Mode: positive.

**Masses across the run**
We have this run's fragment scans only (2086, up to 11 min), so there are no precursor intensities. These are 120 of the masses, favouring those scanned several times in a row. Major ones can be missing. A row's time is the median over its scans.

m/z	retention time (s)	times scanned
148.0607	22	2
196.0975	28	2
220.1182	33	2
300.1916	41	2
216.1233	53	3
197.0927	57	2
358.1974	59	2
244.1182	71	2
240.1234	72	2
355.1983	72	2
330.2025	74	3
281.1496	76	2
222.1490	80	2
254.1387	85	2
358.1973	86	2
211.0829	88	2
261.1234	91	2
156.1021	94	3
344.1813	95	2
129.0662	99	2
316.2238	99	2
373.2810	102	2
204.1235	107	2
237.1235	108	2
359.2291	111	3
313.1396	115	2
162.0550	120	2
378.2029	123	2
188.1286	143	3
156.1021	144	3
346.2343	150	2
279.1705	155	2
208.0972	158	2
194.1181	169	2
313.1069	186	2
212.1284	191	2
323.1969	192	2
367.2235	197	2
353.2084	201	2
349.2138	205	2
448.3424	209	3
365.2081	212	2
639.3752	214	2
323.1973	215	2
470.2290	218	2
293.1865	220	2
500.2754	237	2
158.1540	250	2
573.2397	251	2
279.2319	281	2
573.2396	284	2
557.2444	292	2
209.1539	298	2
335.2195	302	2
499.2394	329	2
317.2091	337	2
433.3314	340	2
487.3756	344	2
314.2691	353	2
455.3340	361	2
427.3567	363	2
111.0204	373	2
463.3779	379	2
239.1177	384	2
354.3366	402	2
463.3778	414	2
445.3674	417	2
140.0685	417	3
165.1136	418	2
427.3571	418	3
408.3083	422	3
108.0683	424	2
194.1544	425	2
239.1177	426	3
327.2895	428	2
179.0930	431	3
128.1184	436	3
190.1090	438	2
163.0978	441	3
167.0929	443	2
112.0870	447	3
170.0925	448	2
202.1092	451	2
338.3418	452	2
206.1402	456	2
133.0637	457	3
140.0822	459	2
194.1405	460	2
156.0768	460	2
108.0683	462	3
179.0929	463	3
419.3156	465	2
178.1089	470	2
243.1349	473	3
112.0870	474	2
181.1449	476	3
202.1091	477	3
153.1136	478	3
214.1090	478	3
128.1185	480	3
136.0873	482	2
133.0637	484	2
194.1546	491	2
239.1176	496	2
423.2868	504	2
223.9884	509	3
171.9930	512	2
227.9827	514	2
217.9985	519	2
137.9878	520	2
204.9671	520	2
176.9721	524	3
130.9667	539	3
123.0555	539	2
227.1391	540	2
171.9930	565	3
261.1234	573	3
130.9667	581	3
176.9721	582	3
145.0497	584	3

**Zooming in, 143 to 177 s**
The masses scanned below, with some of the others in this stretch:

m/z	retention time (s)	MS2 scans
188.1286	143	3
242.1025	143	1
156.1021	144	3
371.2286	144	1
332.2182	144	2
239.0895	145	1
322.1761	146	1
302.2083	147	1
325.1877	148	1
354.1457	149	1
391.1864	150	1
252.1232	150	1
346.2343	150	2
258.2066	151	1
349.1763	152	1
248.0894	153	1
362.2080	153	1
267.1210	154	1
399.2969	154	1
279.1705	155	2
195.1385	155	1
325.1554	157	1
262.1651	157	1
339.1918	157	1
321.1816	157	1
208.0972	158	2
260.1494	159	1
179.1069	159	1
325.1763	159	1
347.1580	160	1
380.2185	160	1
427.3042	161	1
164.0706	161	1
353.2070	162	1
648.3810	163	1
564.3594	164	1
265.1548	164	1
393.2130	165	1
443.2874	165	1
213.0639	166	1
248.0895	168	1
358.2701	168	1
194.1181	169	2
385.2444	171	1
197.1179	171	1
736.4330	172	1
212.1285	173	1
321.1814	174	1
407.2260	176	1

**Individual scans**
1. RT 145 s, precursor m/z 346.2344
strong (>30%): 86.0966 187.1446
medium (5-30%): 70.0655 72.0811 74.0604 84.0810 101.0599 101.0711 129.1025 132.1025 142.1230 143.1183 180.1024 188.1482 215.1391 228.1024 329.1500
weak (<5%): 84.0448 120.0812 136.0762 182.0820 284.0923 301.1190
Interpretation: Ion C16H32N3O5+, likely [M+H]+ of C16H31N3O5; structure open. Class: Polypeptides.
Ranked candidates for C16H31N3O5 [M+H]+: Thr-Ile-Ile, CCC(C)C(NC(=O)C(NC(=O)C(N)C(C)O)C(C)CC)C(=O)O 0.13; Thr-Ile-Leu, CCC(C)C(NC(=O)C(N)C(C)O)C(=O)NC(CC(C)C)C(=O)O 0.07; Thr-Leu-Ile, CCC(C)C(NC(=O)C(CC(C)C)NC(=O)C(N)C(C)O)C(=O)O 0.05; not listed 0.75
Fragment ions: m/z 215.1391 C10H19N2O3+; m/z 187.1446 C9H19N2O2+; m/z 182.0820 C9H12NO3+; m/z 180.1024 C10H14NO2+; m/z 143.1183 C7H15N2O+; m/z 142.1230 C8H16NO+; m/z 136.0762 C8H10NO+; m/z 132.1025 C6H14NO2+; m/z 129.1025 C6H13N2O+; m/z 120.0812 C8H10N+; m/z 101.0711 C4H9N2O+; m/z 101.0599 C5H9O2+; m/z 86.0966 C5H12N+; m/z 84.0810 C5H10N+; m/z 84.0448 C4H6NO+; m/z 74.0604 C3H8NO+; m/z 72.0811 C4H10N+; m/z 70.0655 C4H8N+

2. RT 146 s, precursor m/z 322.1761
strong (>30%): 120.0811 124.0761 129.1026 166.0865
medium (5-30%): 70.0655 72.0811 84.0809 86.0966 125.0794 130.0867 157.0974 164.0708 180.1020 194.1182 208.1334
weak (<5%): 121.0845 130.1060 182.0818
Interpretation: Ion C16H24N3O4+, likely [M+H]+ of C16H23N3O4; structure open.
Fragment ions: m/z 208.1334 C12H18NO2+; m/z 194.1182 C11H16NO2+; m/z 182.0818 C9H12NO3+; m/z 180.1020 C10H14NO2+; m/z 166.0865 C9H12NO2+; m/z 164.0708 C9H10NO2+; m/z 157.0974 C7H13N2O2+; m/z 130.0867 C6H12NO2+; m/z 129.1026 C6H13N2O+; m/z 124.0761 C7H10NO+; m/z 120.0811 C8H10N+; m/z 86.0966 C5H12N+; m/z 84.0809 C5H10N+; m/z 72.0811 C4H10N+; m/z 70.0655 C4H8N+

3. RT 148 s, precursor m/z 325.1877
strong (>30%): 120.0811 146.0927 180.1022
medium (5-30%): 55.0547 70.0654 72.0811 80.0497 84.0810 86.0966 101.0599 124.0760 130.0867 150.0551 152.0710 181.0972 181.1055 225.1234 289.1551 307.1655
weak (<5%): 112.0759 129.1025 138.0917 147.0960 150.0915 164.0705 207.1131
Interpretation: Formula candidates: C15H25N4O4+ 0.10. Fragments with one fitting formula: 152.0710 C8H10NO2+, 146.0927 C5H12N3O2+, 130.0867 C6H12NO2+, 124.0760 C7H10NO+, 120.0811 C8H10N+, 101.0599 C5H9O2+, 86.0966 C5H12N+, 84.0810 C5H10N+, 80.0497 C5H6N+, 72.0811 C4H10N+, 70.0654 C4H8N+, 55.0547 C4H7+.

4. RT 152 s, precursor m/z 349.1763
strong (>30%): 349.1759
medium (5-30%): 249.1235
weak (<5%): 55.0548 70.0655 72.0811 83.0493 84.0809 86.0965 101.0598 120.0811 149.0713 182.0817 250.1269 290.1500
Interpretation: Ion C18H25N2O5+, likely [M+H]+ of C18H24N2O5; structure open. This scan alone may not settle the call.
Fragment ions: m/z 349.1759 C18H25N2O5+ (precursor); m/z 249.1235 C13H17N2O3+; m/z 182.0817 C9H12NO3+; m/z 149.0713 C8H9N2O+; m/z 120.0811 C8H10N+; m/z 101.0598 C5H9O2+; m/z 86.0965 C5H12N+; m/z 84.0809 C5H10N+; m/z 83.0493 C5H7O+; m/z 72.0811 C4H10N+; m/z 70.0655 C4H8N+; m/z 55.0548 C4H7+

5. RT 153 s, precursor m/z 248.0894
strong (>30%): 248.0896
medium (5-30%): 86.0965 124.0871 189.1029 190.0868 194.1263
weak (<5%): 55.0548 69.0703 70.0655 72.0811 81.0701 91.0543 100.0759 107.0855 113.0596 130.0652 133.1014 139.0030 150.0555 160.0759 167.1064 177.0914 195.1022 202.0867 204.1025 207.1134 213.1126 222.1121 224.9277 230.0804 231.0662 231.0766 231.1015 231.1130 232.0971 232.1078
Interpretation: The ion is C11H15NNaO4+. Another ion of the same compound would help confirm this.

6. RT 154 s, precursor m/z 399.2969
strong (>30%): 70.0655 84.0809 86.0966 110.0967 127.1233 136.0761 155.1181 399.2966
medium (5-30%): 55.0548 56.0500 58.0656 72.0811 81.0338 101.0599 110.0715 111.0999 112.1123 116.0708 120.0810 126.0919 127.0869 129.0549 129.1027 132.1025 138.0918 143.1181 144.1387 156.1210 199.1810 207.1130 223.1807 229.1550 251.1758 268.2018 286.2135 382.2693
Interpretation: Best ion formula, uncertain: C20H39N4O4+.
Fragment ions: m/z 399.2966 C20H39N4O4+ (precursor); m/z 286.2135 C14H28N3O3+; m/z 268.2018 C14H26N3O2+; m/z 251.1758 C14H23N2O2+; m/z 229.1550 C11H21N2O3+; m/z 223.1807 C13H23N2O+; m/z 207.1130 C11H15N2O2+; m/z 199.1810 C11H23N2O+; m/z 155.1181 C8H15N2O+; m/z 144.1387 C8H18NO+; m/z 143.1181 C7H15N2O+; m/z 138.0918 C8H12NO+; m/z 136.0761 C8H10NO+; m/z 132.1025 C6H14NO2+; m/z 129.1027 C6H13N2O+; m/z 129.0549 C6H9O3+; m/z 127.1233 C7H15N2+; m/z 127.0869 C6H11N2O+; m/z 126.0919 C7H12NO+; m/z 120.0810 C8H10N+; m/z 116.0708 C5H10NO2+; m/z 112.1123 C7H14N+; m/z 110.0967 C7H12N+; m/z 110.0715 C5H8N3+; m/z 101.0599 C5H9O2+; m/z 86.0966 C5H12N+; m/z 84.0809 C5H10N+; m/z 81.0338 C5H5O+; m/z 72.0811 C4H10N+; m/z 70.0655 C4H8N+; m/z 58.0656 C3H8N+; m/z 56.0500 C3H6N+; m/z 55.0548 C4H7+

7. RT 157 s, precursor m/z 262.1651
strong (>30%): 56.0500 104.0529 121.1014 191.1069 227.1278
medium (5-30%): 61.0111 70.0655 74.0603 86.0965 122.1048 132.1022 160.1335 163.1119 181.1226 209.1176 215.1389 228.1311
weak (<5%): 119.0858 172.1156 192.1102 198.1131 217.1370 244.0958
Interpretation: The ion is C12H24NO5+.
Fragment ions: m/z 227.1278 C12H19O4+ loss of H2O + NH3; m/z 209.1176 C12H17O3+ loss of 2 H2O + NH3; m/z 198.1131 C10H16NO3+; m/z 191.1069 C12H15O2+; m/z 181.1226 C11H17O2+; m/z 163.1119 C11H15O+; m/z 160.1335 C8H18NO2+; m/z 121.1014 C9H13+; m/z 119.0858 C9H11+

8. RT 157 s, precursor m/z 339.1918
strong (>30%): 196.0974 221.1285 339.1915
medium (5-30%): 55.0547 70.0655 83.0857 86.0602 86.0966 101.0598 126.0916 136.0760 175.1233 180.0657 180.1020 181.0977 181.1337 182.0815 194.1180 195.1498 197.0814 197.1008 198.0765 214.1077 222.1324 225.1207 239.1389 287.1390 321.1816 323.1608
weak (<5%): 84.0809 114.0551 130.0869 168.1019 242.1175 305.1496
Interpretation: Best ion formula, uncertain: C17H27N2O5+. Another ion of the same compound would help confirm this.
Fragment ions: m/z 339.1915 C17H27N2O5+ (precursor); m/z 323.1608 C16H23N2O5+ loss of CH4; m/z 321.1816 C17H25N2O4+ loss of H2O; m/z 305.1496 C16H21N2O4+; m/z 287.1390 C16H19N2O3+; m/z 242.1175 C15H16NO2+; m/z 239.1389 C12H19N2O3+; m/z 221.1285 C12H17N2O2+; m/z 214.1077 C10H16NO4+; m/z 198.0765 C9H12NO4+; m/z 197.0814 C10H13O4+; m/z 196.0974 C10H14NO3+; m/z 195.1498 C11H19N2O+; m/z 194.1180 C11H16NO2+; m/z 182.0815 C9H12NO3+; m/z 181.1337 C10H17N2O+; m/z 181.0977 C9H13N2O2+; m/z 180.1020 C10H14NO2+; m/z 180.0657 C9H10NO3+; m/z 175.1233 C11H15N2+; m/z 168.1019 C9H14NO2+; m/z 136.0760 C8H10NO+; m/z 130.0869 C6H12NO2+; m/z 126.0916 C7H12NO+; m/z 114.0551 C5H8NO2+; m/z 101.0598 C5H9O2+; m/z 86.0966 C5H12N+; m/z 86.0602 C4H8NO+; m/z 84.0809 C5H10N+; m/z 83.0857 C6H11+; m/z 70.0655 C4H8N+; m/z 55.0547 C4H7+

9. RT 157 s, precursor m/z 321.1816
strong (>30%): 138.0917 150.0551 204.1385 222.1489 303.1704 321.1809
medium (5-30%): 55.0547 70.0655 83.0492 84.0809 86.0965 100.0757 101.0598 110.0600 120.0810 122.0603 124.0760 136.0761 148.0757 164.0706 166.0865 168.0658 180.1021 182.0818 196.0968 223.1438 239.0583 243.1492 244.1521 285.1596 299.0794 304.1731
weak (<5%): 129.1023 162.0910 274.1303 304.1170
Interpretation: Best ion formula, uncertain: C17H25N2O4+. This scan alone may not settle the call.
Fragment ions: m/z 321.1809 C17H25N2O4+ (precursor); m/z 303.1704 C17H23N2O3+ loss of H2O; m/z 285.1596 C17H21N2O2+ loss of 2 H2O; m/z 243.1492 C15H19N2O+ loss of C2H6O3; m/z 223.1438 C12H19N2O2+ loss of C5H6O2; m/z 222.1489 C13H20NO2+ loss of C4H5NO2; m/z 204.1385 C13H18NO+; m/z 196.0968 C10H14NO3+; m/z 182.0818 C9H12NO3+; m/z 180.1021 C10H14NO2+; m/z 168.0658 C8H10NO3+; m/z 166.0865 C9H12NO2+; m/z 164.0706 C9H10NO2+; m/z 162.0910 C10H12NO+; m/z 150.0551 C8H8NO2+; m/z 148.0757 C9H10NO+; m/z 138.0917 C8H12NO+; m/z 136.0761 C8H10NO+; m/z 129.1023 C6H13N2O+; m/z 124.0760 C7H10NO+; m/z 122.0603 C7H8NO+; m/z 120.0810 C8H10N+; m/z 110.0600 C6H8NO+; m/z 101.0598 C5H9O2+; m/z 100.0757 C5H10NO+; m/z 86.0965 C5H12N+; m/z 84.0809 C5H10N+; m/z 83.0492 C5H7O+; m/z 70.0655 C4H8N+; m/z 55.0547 C4H7+

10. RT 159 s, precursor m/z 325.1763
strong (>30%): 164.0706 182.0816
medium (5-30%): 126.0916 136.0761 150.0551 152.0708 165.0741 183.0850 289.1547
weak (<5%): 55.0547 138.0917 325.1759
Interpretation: Ion C16H25N2O5+, likely [M+H]+ of C16H24N2O5; structure open. This scan alone may not settle the call.
Fragment ions: m/z 325.1759 C16H25N2O5+ (precursor); m/z 289.1547 C16H21N2O3+ loss of 2 H2O; m/z 182.0816 C9H12NO3+; m/z 164.0706 C9H10NO2+; m/z 152.0708 C8H10NO2+; m/z 150.0551 C8H8NO2+; m/z 138.0917 C8H12NO+; m/z 136.0761 C8H10NO+; m/z 126.0916 C7H12NO+; m/z 55.0547 C4H7+

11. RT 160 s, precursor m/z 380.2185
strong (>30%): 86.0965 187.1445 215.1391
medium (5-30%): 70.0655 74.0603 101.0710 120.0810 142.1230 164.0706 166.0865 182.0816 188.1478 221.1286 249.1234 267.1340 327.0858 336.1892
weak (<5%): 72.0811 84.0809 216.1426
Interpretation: Ion C19H30N3O5+, likely [M+H]+ of C19H29N3O5; structure open. Class: Polypeptides.
Ranked candidates for C19H29N3O5 [M+H]+: Thr-Ile-Phe, CCC(C)C(NC(=O)C(N)C(C)O)C(=O)NC(Cc1ccccc1)C(=O)O 0.44; Thr-Leu-Phe, CC(C)CC(NC(=O)C(N)C(C)O)C(=O)NC(Cc1ccccc1)C(=O)O 0.07; not listed 0.49
Fragment ions: m/z 267.1340 C13H19N2O4+; m/z 249.1234 C13H17N2O3+; m/z 221.1286 C12H17N2O2+; m/z 215.1391 C10H19N2O3+; m/z 187.1445 C9H19N2O2+; m/z 182.0816 C9H12NO3+; m/z 166.0865 C9H12NO2+; m/z 164.0706 C9H10NO2+; m/z 142.1230 C8H16NO+; m/z 120.0810 C8H10N+; m/z 101.0710 C4H9N2O+; m/z 86.0965 C5H12N+; m/z 84.0809 C5H10N+; m/z 74.0603 C3H8NO+; m/z 72.0811 C4H10N+; m/z 70.0655 C4H8N+

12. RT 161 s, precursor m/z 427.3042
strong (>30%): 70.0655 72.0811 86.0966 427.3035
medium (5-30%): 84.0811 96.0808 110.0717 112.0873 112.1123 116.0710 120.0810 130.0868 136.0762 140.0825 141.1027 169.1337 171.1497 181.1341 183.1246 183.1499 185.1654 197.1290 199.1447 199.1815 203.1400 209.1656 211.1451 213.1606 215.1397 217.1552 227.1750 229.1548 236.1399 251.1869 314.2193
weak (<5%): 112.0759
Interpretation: Fragments with one fitting formula: 171.1497 C9H19N2O+, 169.1337 C9H17N2O+, 141.1027 C7H13N2O+, 140.0825 C6H10N3O+, 136.0762 C8H10NO+, 130.0868 C6H12NO2+, 120.0810 C8H10N+, 116.0710 C5H10NO2+, 112.1123 C7H14N+, 112.0873 C5H10N3+, 110.0717 C5H8N3+, 96.0808 C6H10N+, 86.0966 C5H12N+, 84.0811 C5H10N+, 72.0811 C4H10N+, 70.0655 C4H8N+.

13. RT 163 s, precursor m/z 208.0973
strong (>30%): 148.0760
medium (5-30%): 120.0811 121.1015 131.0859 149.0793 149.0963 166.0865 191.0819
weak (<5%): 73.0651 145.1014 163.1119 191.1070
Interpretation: Best ion formula, uncertain: C11H14NO3+.
Fragment ions: m/z 166.0865 C9H12NO2+ loss of C2H2O; m/z 149.0963 C10H13O+ loss of CHNO2; m/z 148.0760 C9H10NO+ loss of C2H4O2; m/z 131.0859 C10H11+ loss of CH3NO3; m/z 121.1015 C9H13+ loss of C2HNO3; m/z 120.0811 C8H10N+ loss of C3H4O3; m/z 73.0651 C4H9O+

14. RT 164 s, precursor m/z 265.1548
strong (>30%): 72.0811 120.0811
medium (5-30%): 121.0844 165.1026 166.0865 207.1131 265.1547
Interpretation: Ion C14H21N2O3+, likely [M+H]+ of C14H20N2O3; structure open. Class: Carboxylic acids and derivatives.
Ranked candidates for C14H20N2O3 [M+H]+: Valylphenylalanine, CC(C)C(N)C(=O)NC(Cc1ccccc1)C(=O)O 0.10; not listed 0.90
Fragment ions: m/z 265.1547 C14H21N2O3+ (precursor); m/z 207.1131 C11H15N2O2+ loss of C3H6O; m/z 166.0865 C9H12NO2+ loss of C5H9NO; m/z 165.1026 C9H13N2O+; m/z 120.0811 C8H10N+; m/z 72.0811 C4H10N+

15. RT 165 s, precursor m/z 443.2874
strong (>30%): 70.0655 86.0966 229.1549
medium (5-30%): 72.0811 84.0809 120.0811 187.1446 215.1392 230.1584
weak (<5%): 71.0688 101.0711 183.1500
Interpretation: Ion C21H39N4O6+, likely [M+H]+ of C21H38N4O6; structure open.
Fragment ions: m/z 229.1549 C11H21N2O3+; m/z 215.1392 C10H19N2O3+; m/z 187.1446 C9H19N2O2+; m/z 183.1500 C10H19N2O+; m/z 120.0811 C8H10N+; m/z 101.0711 C4H9N2O+; m/z 86.0966 C5H12N+; m/z 84.0809 C5H10N+; m/z 72.0811 C4H10N+; m/z 70.0655 C4H8N+

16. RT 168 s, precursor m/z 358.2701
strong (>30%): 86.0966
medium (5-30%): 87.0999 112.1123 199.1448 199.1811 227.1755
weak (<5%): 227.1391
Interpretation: Ion C18H36N3O4+, likely [M+H]+ of C18H35N3O4; structure open.
Ranked candidates for C18H35N3O4 [M+H]+: Leu-leu-leu, CC(C)CC(N)C(=O)NC(CC(C)C)C(=O)NC(CC(C)C)C(=O)O 0.13; not listed 0.87
Fragment ions: m/z 227.1755 C12H23N2O2+; m/z 227.1391 C11H19N2O3+; m/z 199.1811 C11H23N2O+; m/z 199.1448 C10H19N2O2+; m/z 112.1123 C7H14N+; m/z 86.0966 C5H12N+

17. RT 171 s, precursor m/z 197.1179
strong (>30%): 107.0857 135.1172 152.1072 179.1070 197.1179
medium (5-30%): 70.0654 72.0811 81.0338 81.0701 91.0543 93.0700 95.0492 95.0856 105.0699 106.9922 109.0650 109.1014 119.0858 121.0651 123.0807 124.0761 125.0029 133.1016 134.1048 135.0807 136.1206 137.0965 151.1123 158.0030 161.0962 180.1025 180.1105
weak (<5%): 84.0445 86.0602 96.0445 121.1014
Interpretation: The ion is C11H17O3+.
Ranked candidates for C11H16O3 [M+H]+: Loliolide, CC1(C)CC(O)CC2(C)OC(=O)C=C12 0.19; not listed 0.81
Fragment ions: m/z 197.1179 C11H17O3+ (precursor); m/z 179.1070 C11H15O2+ loss of H2O; m/z 161.0962 C11H13O+ loss of 2 H2O; m/z 151.1123 C10H15O+ loss of CH2O2; m/z 137.0965 C9H13O+ loss of C2H4O2; m/z 135.1172 C10H15+ loss of CH2O3; m/z 135.0807 C9H11O+ loss of C2H6O2; m/z 133.1016 C10H13+ loss of CH2O2 + H2O; m/z 123.0807 C8H11O+ loss of C3H6O2; m/z 121.1014 C9H13+ loss of C2H4O3; m/z 121.0651 C8H9O+ loss of C3H8O2; m/z 119.0858 C9H11+ loss of C2H6O3; m/z 109.1014 C8H13+ loss of C3H4O3; m/z 109.0650 C7H9O+ loss of C4H8O2; m/z 107.0857 C8H11+ loss of C3H6O3; m/z 105.0699 C8H9+ loss of C3H8O3; m/z 95.0856 C7H11+; m/z 95.0492 C6H7O+; m/z 93.0700 C7H9+; m/z 91.0543 C7H7+; m/z 81.0701 C6H9+; m/z 81.0338 C5H5O+

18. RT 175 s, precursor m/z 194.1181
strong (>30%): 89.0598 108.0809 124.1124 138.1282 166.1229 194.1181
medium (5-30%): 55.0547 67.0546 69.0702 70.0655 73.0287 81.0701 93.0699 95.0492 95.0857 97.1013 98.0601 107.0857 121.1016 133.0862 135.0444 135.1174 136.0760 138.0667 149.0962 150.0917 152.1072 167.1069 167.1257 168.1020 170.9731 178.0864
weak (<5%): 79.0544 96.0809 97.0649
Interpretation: Best ion formula, uncertain: C11H16NO2+. This scan alone may not settle the call.
Fragment ions: m/z 194.1181 C11H16NO2+ (precursor); m/z 178.0864 C10H12NO2+ loss of CH4; m/z 168.1020 C9H14NO2+ loss of C2H2; m/z 167.1069 C10H15O2+ loss of HCN; m/z 166.1229 C10H16NO+ loss of CO; m/z 152.1072 C9H14NO+ loss of C2H2O; m/z 150.0917 C9H12NO+ loss of C2H4O; m/z 149.0962 C10H13O+ loss of CH3NO; m/z 138.1282 C9H16N+ loss of C2O2; m/z 136.0760 C8H10NO+ loss of C3H6O; m/z 135.1174 C10H15+ loss of CHNO2; m/z 135.0444 C8H7O2+ loss of C3H9N; m/z 124.1124 C8H14N+ loss of C3H2O2; m/z 121.1016 C9H13+ loss of C2H3NO2; m/z 108.0809 C7H10N+ loss of C4H6O2; m/z 107.0857 C8H11+ loss of C3H5NO2; m/z 98.0601 C5H8NO+ loss of C6H8O; m/z 97.1013 C7H13+ loss of C4H3NO2; m/z 97.0649 C6H9O+ loss of C5H7NO; m/z 96.0809 C6H10N+ loss of C5H6O2; m/z 95.0857 C7H11+ loss of C4H5NO2; m/z 95.0492 C6H7O+ loss of C5H9NO; m/z 93.0699 C7H9+; m/z 81.0701 C6H9+; m/z 79.0544 C6H7+; m/z 73.0287 C3H5O2+; m/z 70.0655 C4H8N+; m/z 69.0702 C5H9+; m/z 67.0546 C5H7+; m/z 55.0547 C4H7+

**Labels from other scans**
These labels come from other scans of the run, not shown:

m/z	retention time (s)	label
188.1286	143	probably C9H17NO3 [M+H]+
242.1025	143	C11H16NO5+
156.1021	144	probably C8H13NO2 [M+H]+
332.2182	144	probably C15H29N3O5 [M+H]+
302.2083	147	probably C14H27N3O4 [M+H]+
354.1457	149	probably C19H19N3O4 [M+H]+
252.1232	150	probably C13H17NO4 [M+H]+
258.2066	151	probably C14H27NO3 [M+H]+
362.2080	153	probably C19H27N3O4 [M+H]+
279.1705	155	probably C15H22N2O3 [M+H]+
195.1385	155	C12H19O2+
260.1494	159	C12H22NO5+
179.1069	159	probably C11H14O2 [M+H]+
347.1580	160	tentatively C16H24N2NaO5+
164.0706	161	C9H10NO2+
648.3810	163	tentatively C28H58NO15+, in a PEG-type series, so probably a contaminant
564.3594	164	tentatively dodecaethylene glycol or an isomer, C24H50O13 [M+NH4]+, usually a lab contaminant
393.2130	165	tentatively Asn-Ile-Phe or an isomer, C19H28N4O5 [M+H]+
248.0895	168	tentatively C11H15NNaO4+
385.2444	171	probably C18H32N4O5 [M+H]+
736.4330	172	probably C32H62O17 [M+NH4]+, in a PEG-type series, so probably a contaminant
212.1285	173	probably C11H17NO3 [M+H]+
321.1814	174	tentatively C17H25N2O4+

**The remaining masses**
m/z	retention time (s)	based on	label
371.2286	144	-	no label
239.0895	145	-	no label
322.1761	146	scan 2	probably C16H23N3O4 [M+H]+
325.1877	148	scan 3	no label
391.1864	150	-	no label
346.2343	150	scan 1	probably C16H31N3O5 [M+H]+
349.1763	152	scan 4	probably C18H24N2O5 [M+H]+
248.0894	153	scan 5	probably C11H15NNaO4+
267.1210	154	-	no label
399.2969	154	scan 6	tentatively C20H39N4O4+
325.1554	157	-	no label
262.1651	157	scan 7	C12H24NO5+
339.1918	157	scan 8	tentatively C17H27N2O5+
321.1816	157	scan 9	tentatively C17H25N2O4+
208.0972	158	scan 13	tentatively C11H14NO3+
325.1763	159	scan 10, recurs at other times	probably C16H24N2O5 [M+H]+ (perhaps background, or a peak's tail)
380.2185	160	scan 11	probably C19H29N3O5 [M+H]+
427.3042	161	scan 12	no label
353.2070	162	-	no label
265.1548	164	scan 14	probably C14H20N2O3 [M+H]+
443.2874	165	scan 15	probably C21H38N4O6 [M+H]+
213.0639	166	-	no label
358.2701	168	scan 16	probably C18H35N3O4 [M+H]+
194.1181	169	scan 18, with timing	probably [M+H-H2O]+ of the molecule that gives 212.1285 (C11H17NO3)
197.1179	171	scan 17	C11H17O3+
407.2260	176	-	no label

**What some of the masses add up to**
- At 173 s, 2 masses probably come from one molecule, C11H17NO3: 212.1285 [M+H]+ and 194.1181 [M+H-H2O]+.